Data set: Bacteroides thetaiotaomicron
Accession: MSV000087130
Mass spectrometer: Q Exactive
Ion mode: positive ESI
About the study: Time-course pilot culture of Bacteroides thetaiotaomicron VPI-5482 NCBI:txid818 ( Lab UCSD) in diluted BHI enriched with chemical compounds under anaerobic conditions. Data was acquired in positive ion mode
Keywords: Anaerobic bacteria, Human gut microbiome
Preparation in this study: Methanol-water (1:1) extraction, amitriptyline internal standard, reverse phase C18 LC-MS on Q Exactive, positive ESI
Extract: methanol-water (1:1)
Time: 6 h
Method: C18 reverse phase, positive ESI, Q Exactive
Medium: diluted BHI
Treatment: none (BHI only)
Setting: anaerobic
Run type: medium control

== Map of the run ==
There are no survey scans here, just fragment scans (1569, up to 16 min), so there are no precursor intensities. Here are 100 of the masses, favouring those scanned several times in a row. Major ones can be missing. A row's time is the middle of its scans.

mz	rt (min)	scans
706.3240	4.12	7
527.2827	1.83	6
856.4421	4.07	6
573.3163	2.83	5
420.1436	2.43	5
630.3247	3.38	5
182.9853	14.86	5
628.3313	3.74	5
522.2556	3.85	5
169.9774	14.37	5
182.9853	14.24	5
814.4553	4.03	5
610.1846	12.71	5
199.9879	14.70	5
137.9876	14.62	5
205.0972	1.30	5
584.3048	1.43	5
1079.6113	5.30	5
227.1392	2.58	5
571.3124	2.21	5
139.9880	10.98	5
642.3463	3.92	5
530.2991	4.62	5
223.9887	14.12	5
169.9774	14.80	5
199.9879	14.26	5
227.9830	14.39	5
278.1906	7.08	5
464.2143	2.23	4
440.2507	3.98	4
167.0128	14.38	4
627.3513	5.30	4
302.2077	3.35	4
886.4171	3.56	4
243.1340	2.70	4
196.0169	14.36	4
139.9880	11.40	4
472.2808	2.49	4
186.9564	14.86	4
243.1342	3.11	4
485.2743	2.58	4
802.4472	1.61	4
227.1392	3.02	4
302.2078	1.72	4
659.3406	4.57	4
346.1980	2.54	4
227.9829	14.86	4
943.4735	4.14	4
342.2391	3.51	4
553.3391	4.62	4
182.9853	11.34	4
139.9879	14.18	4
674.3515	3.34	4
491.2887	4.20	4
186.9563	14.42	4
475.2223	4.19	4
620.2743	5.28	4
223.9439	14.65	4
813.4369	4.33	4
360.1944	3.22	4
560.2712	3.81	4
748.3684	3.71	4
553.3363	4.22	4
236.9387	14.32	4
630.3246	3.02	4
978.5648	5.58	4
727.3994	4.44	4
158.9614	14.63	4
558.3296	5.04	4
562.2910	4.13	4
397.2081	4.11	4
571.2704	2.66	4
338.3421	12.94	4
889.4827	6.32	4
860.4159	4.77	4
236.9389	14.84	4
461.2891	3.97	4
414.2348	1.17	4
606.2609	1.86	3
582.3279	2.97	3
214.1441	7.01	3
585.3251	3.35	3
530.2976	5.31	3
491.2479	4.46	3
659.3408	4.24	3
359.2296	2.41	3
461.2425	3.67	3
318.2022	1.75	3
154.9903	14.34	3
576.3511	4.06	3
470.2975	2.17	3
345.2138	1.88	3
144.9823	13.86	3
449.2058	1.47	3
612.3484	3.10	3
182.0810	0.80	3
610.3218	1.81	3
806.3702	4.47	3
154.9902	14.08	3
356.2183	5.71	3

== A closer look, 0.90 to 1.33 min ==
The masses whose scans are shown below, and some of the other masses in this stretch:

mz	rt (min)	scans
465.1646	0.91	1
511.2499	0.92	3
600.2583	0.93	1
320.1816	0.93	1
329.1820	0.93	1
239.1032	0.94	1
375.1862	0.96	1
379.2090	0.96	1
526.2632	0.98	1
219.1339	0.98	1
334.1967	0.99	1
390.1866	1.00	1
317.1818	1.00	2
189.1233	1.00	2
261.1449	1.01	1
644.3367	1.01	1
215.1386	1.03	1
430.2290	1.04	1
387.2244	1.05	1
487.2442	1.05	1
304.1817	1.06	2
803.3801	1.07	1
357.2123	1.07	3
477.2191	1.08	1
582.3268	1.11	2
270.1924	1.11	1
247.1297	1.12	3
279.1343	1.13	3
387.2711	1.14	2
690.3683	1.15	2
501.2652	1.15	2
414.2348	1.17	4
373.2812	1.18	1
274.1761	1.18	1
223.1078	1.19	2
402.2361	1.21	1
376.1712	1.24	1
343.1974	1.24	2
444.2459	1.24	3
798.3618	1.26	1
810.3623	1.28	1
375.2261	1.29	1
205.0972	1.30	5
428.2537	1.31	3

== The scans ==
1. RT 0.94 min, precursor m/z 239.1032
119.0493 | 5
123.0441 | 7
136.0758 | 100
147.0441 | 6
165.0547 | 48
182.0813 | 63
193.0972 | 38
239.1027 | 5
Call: [M+H]+, C11H14N2O4, c1cc(CC(NC(=O)CN)C(=O)O)ccc1O, Gly-Tyr [level 2].
Assigned peaks:
- 119.0493 C8H7O+
- 123.0441 C7H7O2+
- 136.0758 C8H10NO+ tyrosine immonium
- 147.0441 C9H7O2+ loss of C2H8N2O2
- 165.0547 C9H9O3+ loss of C2H6N2O
- 182.0813 C9H12NO3+ loss of C2H3NO
- 193.0972 C10H13N2O2+ loss of CH2O2
- 239.1027 C11H15N2O4+ (precursor)

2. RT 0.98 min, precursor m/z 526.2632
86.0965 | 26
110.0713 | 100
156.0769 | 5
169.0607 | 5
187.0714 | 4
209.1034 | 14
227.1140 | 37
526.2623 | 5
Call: C22H36N7O8+; most likely C22H35N7O8 as [M+H]+. No structure assigned. Estimated probability 1.00.
Candidates for C22H35N7O8 [M+H]+, with the chance of each:
- CCC(C)C(NC(=O)CNC(=O)C(N)CCC(=O)O)C(=O)NC(Cc1cnc[nH]1)C(=O)NC(C)C(=O)O (in silico) 0.14
- CC(C)CC(NC(=O)CNC(=O)C(N)CCC(=O)O)C(=O)NC(Cc1cnc[nH]1)C(=O)NC(C)C(=O)O 0.08
- not listed 0.78
Assigned peaks:
- 86.0965 C5H12N+
- 110.0713 C5H8N3+
- 156.0769 C6H10N3O2+
- 169.0607 C7H9N2O3+
- 187.0714 C7H11N2O4+
- 209.1034 C9H13N4O2+
- 227.1140 C9H15N4O3+
- 526.2623 C22H36N7O8+ (precursor)

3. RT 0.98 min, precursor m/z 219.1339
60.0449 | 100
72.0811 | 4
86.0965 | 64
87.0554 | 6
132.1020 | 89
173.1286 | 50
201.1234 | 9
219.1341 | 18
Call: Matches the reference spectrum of Serylleucine. Formula C9H18N2O4, ion [M+H]+, structure C(=O)(NC(CC(C)C)C(=O)O)C(N)CO. Regioisomers cannot be ruled out by MS2.
Assigned peaks:
- 60.0449 C2H6NO+
- 72.0811 C4H10N+
- 86.0965 C5H12N+
- 87.0554 C3H7N2O+
- 132.1020 C6H14NO2+ loss of C3H5NO2
- 173.1286 C8H17N2O2+ loss of CH2O2
- 201.1234 C9H17N2O3+ loss of H2O
- 219.1341 C9H19N2O4+ (precursor)

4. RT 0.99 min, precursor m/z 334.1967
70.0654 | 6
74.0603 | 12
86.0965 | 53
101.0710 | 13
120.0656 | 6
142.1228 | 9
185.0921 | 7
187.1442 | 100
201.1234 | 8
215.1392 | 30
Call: C14H28N3O6+; most likely C14H27N3O6 as [M+H]+. No structure assigned. Estimated probability 0.96.
Candidates for C14H27N3O6 [M+H]+, with the chance of each:
- Thr-Leu-Thr, CC(C)CC(NC(=O)C(N)C(C)O)C(=O)NC(C(=O)O)C(C)O 0.19
- Thr-Ile-Thr, CCC(C)C(NC(=O)C(N)C(C)O)C(=O)NC(C(=O)O)C(C)O 0.11
- not listed 0.70
Assigned peaks:
- 70.0654 C4H8N+
- 74.0603 C3H8NO+
- 86.0965 C5H12N+
- 101.0710 C4H9N2O+
- 120.0656 C4H10NO3+
- 142.1228 C8H16NO+
- 185.0921 C8H13N2O3+
- 187.1442 C9H19N2O2+
- 201.1234 C9H17N2O3+
- 215.1392 C10H19N2O3+

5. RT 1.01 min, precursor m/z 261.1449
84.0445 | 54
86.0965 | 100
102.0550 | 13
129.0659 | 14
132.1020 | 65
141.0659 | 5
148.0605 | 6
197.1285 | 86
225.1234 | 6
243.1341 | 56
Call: C11H21N2O5+; most likely C11H20N2O5 as [M+H]+. No structure assigned. Estimated probability 1.00.
Candidates for C11H20N2O5 [M+H]+, with the chance of each:
- Glu-Leu, CC(C)CC(NC(=O)C(N)CCC(=O)O)C(=O)O 0.19
- glutamylisoleucine, CCC(C)C(NC(=O)C(N)CCC(=O)O)C(=O)O 0.10
- not listed 0.71
Assigned peaks:
- 84.0445 C4H6NO+
- 86.0965 C5H12N+
- 102.0550 C4H8NO2+
- 129.0659 C5H9N2O2+
- 132.1020 C6H14NO2+
- 141.0659 C6H9N2O2+
- 148.0605 C5H10NO4+
- 197.1285 C10H17N2O2+ loss of CH2O2 + H2O
- 225.1234 C11H17N2O3+ loss of 2 H2O
- 243.1341 C11H19N2O4+ loss of H2O

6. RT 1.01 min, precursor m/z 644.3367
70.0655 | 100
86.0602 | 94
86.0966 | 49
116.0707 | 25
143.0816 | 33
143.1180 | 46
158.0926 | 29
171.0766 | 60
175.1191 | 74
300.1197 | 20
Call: C26H46N9O10+; most likely C26H45N9O10 as [M+H]+. No structure assigned. Estimated probability 0.98. Class: Carboxylic acids and derivatives.
Assigned peaks:
- 70.0655 C4H8N+
- 86.0602 C4H8NO+
- 86.0966 C5H12N+
- 116.0707 C5H10NO2+
- 143.0816 C6H11N2O2+
- 143.1180 C7H15N2O+
- 158.0926 C6H12N3O2+
- 171.0766 C7H11N2O3+
- 175.1191 C6H15N4O2+

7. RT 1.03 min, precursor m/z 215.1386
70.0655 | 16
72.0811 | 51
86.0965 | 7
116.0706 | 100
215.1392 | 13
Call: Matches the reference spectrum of Valylproline. Formula C10H18N2O3, ion [M+H]+, structure CC(C)C(N)C(=O)N1CCCC1C(=O)O.
Assigned peaks:
- 70.0655 C4H8N+ pyrrolinium (proline/pyrrolidine immonium)
- 72.0811 C4H10N+ valine immonium
- 86.0965 C5H12N+
- 116.0706 C5H10NO2+ loss of C5H9NO
- 215.1392 C10H19N2O3+ (precursor)

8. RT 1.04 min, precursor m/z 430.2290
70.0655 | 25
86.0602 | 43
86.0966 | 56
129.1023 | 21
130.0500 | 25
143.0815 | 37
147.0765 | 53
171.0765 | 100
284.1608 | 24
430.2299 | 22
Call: C18H32N5O7+; most likely C18H31N5O7 as [M+H]+. No structure assigned. Estimated probability 1.00.
Assigned peaks:
- 70.0655 C4H8N+
- 86.0602 C4H8NO+
- 86.0966 C5H12N+
- 129.1023 C6H13N2O+
- 130.0500 C5H8NO3+
- 143.0815 C6H11N2O2+
- 147.0765 C5H11N2O3+
- 171.0765 C7H11N2O3+
- 284.1608 C13H22N3O4+
- 430.2299 C18H32N5O7+ (precursor)

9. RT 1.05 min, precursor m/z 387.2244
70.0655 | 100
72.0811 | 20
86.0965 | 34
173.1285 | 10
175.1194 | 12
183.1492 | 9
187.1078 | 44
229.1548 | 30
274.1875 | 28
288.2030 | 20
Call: C17H31N4O6+; most likely C17H30N4O6 as [M+H]+. No structure assigned. Estimated probability 0.95.
Assigned peaks:
- 70.0655 C4H8N+
- 72.0811 C4H10N+
- 86.0965 C5H12N+
- 173.1285 C8H17N2O2+
- 175.1194 C6H15N4O2+
- 183.1492 C10H19N2O+
- 187.1078 C8H15N2O3+
- 229.1548 C11H21N2O3+

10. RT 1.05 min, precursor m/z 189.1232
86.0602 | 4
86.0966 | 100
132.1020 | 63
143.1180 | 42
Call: Composition C8H17N2O3+; not identified further. Estimated probability 1.00.
Assigned peaks:
- 86.0602 C4H8NO+
- 86.0966 C5H12N+
- 132.1020 C6H14NO2+ loss of C2H3NO
- 143.1180 C7H15N2O+ loss of CH2O2

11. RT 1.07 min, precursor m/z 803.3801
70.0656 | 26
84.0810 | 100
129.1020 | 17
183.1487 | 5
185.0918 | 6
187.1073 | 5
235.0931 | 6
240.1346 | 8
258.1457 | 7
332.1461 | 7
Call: Composition C33H55N8O15+; not identified further. Estimated probability 0.90.
Assigned peaks:
- 70.0656 C4H8N+
- 84.0810 C5H10N+
- 129.1020 C6H13N2O+
- 183.1487 C10H19N2O+
- 185.0918 C8H13N2O3+
- 187.1073 C8H15N2O3+
- 240.1346 C11H18N3O3+

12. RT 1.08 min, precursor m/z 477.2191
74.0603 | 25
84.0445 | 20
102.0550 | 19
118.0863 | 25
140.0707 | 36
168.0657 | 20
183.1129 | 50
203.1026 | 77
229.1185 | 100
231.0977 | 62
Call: C19H33N4O10+; most likely C19H32N4O10 as [M+H]+. No structure assigned. Estimated probability 1.00. Class: Polypeptides.
Candidates for C19H32N4O10 [M+H]+, with the chance of each:
- CC(C)C(NC(=O)C(CCC(=O)O)NC(=O)C(CCC(=O)O)NC(=O)C(N)C(C)O)C(=O)O (in silico) 0.16
- not listed 0.84
Assigned peaks:
- 74.0603 C3H8NO+
- 84.0445 C4H6NO+
- 102.0550 C4H8NO2+
- 118.0863 C5H12NO2+
- 140.0707 C7H10NO2+
- 168.0657 C8H10NO3+
- 183.1129 C9H15N2O2+
- 203.1026 C8H15N2O4+
- 229.1185 C10H17N2O4+
- 231.0977 C9H15N2O5+

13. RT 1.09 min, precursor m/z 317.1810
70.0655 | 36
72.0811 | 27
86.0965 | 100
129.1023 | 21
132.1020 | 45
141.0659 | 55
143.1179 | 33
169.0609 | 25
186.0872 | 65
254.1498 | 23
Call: C13H25N4O5+; most likely C13H24N4O5 as [M+H]+. No structure assigned. Estimated probability 1.00.
Assigned peaks:
- 70.0655 C4H8N+
- 72.0811 C4H10N+
- 86.0965 C5H12N+
- 129.1023 C6H13N2O+
- 132.1020 C6H14NO2+
- 141.0659 C6H9N2O2+
- 143.1179 C7H15N2O+
- 169.0609 C7H9N2O3+
- 186.0872 C7H12N3O3+
- 254.1498 C12H20N3O3+ loss of CH5NO2

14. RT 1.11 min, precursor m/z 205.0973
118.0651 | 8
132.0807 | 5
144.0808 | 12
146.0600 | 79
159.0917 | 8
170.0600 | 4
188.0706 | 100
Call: [M+H]+ of Tryptophan (C11H12N2O2); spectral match. NC(Cc1c[nH]c2ccccc12)C(=O)O Could also be O=C(O)CNCc1c[nH]c2ccccc12.
Assigned peaks:
- 118.0651 C8H8N+ loss of C3H5NO2
- 132.0807 C9H10N+ loss of C2H3NO2
- 144.0808 C10H10N+ loss of CH3NO2
- 146.0600 C9H8NO+ loss of C2H5NO
- 159.0917 C10H11N2+ loss of CH2O2
- 170.0600 C11H8NO+ loss of H2O + NH3
- 188.0706 C11H10NO2+ loss of NH3

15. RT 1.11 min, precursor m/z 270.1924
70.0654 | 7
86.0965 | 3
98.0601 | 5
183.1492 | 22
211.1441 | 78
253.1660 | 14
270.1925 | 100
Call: C12H24N5O2+; most likely C12H23N5O2 as [M+H]+. No structure assigned. Estimated probability 0.97.
Candidates for C12H23N5O2 [M+H]+, with the chance of each:
- cyclo(L-Leu-Arg), CC(C)CC1NC(=O)C(CCCNC(=N)N)NC1=O 0.44
- CCC(C)C1NC(=O)C(CCCNC(=N)N)NC1=O (in silico) 0.07
- not listed 0.49
Assigned peaks:
- 70.0654 C4H8N+
- 86.0965 C5H12N+
- 98.0601 C5H8NO+
- 183.1492 C10H19N2O+ loss of C2H5N3O
- 211.1441 C11H19N2O2+ loss of CH5N3
- 253.1660 C12H21N4O2+ loss of NH3
- 270.1925 C12H24N5O2+ (precursor)

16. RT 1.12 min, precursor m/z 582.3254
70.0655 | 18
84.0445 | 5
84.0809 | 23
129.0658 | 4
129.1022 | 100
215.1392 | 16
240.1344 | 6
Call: Composition C26H44N7O8+; not identified further. Estimated probability 0.93.
Assigned peaks:
- 70.0655 C4H8N+
- 84.0445 C4H6NO+
- 84.0809 C5H10N+
- 129.0658 C5H9N2O2+
- 129.1022 C6H13N2O+
- 215.1392 C10H19N2O3+
- 240.1344 C11H18N3O3+

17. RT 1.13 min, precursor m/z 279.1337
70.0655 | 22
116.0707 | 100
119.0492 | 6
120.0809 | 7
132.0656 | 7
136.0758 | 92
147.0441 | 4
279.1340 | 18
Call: C14H18N2O4, seen as [M+H]+. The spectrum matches tyrosyl-proline, NC(Cc1ccc(O)cc1)C(=O)N1CCCC1C(=O)O (MSI level 2).
Assigned peaks:
- 70.0655 C4H8N+ pyrrolinium (proline/pyrrolidine immonium)
- 116.0707 C5H10NO2+
- 119.0492 C8H7O+
- 120.0809 C8H10N+ phenylalanine immonium
- 136.0758 C8H10NO+ tyrosine immonium
- 147.0441 C9H7O2+
- 279.1340 C14H19N2O4+ (precursor)

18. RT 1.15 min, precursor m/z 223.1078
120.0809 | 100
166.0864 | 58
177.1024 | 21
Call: Neutral formula C11H14N2O3 ([M+H]+); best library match Glycyl-L-phenylalanine, SMILES NCC(=O)NC(Cc1ccccc1)C(=O)O.
Assigned peaks:
- 120.0809 C8H10N+ phenylalanine immonium
- 166.0864 C9H12NO2+ loss of C2H3NO
- 177.1024 C10H13N2O+ loss of CH2O2

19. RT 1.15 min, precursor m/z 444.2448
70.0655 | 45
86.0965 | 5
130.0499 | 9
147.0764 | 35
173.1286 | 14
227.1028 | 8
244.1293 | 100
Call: C19H34N5O7+; most likely C19H33N5O7 as [M+H]+. No structure assigned. Estimated probability 0.98.
Assigned peaks:
- 70.0655 C4H8N+
- 86.0965 C5H12N+
- 130.0499 C5H8NO3+
- 147.0764 C5H11N2O3+
- 173.1286 C8H17N2O2+
- 227.1028 C10H15N2O4+
- 244.1293 C10H18N3O4+

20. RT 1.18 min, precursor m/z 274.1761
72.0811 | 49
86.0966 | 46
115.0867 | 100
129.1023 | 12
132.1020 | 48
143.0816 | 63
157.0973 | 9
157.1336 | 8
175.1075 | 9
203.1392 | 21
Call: C12H24N3O4+; most likely C12H23N3O4 as [M+H]+. No structure assigned. Estimated probability 1.00.
Assigned peaks:
- 72.0811 C4H10N+
- 86.0966 C5H12N+
- 115.0867 C5H11N2O+
- 129.1023 C6H13N2O+
- 132.1020 C6H14NO2+
- 143.0816 C6H11N2O2+
- 157.0973 C7H13N2O2+
- 157.1336 C8H17N2O+
- 175.1075 C7H15N2O3+ loss of C5H9NO
- 203.1392 C9H19N2O3+ loss of C3H5NO

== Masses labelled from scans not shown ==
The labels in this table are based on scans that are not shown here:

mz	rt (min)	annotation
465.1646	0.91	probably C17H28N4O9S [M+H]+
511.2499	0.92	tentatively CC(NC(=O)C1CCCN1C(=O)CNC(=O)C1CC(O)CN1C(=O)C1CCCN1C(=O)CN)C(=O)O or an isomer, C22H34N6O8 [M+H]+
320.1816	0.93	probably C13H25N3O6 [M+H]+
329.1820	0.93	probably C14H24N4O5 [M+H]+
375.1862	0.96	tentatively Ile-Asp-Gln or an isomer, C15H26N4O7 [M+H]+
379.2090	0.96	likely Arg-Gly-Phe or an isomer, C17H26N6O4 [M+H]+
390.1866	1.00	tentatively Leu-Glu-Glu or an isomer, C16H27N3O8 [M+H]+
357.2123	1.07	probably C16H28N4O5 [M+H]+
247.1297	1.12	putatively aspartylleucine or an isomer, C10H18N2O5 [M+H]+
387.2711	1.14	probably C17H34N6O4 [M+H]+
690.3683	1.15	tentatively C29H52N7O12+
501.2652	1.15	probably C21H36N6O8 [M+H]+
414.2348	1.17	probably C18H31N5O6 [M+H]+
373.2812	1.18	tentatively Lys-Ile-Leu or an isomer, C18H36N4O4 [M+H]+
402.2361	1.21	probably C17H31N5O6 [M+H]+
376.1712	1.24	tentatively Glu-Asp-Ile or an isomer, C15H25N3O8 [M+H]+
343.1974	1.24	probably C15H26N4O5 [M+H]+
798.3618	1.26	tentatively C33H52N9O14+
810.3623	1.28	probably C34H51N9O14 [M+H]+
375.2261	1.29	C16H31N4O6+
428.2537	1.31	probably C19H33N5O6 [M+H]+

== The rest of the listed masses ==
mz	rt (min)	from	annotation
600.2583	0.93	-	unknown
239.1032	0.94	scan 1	putatively Gly-Tyr, C11H14N2O4 [M+H]+
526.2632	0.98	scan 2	probably C22H35N7O8 [M+H]+
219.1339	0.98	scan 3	putatively Serylleucine or an isomer, C9H18N2O4 [M+H]+
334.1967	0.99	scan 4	probably C14H27N3O6 [M+H]+
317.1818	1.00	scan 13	probably C13H24N4O5 [M+H]+
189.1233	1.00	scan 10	C8H17N2O3+
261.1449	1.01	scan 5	probably C11H20N2O5 [M+H]+
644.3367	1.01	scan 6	probably C26H45N9O10 [M+H]+
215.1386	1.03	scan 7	putatively Valylproline, C10H18N2O3 [M+H]+
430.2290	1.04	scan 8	probably C18H31N5O7 [M+H]+
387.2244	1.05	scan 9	probably C17H30N4O6 [M+H]+
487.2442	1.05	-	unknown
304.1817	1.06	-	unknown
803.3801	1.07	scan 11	C33H55N8O15+
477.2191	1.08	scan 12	probably C19H32N4O10 [M+H]+
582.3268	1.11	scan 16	C26H44N7O8+
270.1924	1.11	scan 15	probably C12H23N5O2 [M+H]+
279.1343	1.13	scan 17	putatively tyrosyl-proline, C14H18N2O4 [M+H]+
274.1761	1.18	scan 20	probably C12H23N3O4 [M+H]+
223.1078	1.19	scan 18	putatively Glycyl-L-phenylalanine, C11H14N2O3 [M+H]+
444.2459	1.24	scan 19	probably C19H33N5O7 [M+H]+
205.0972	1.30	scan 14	putatively Tryptophan or an isomer, C11H12N2O2 [M+H]+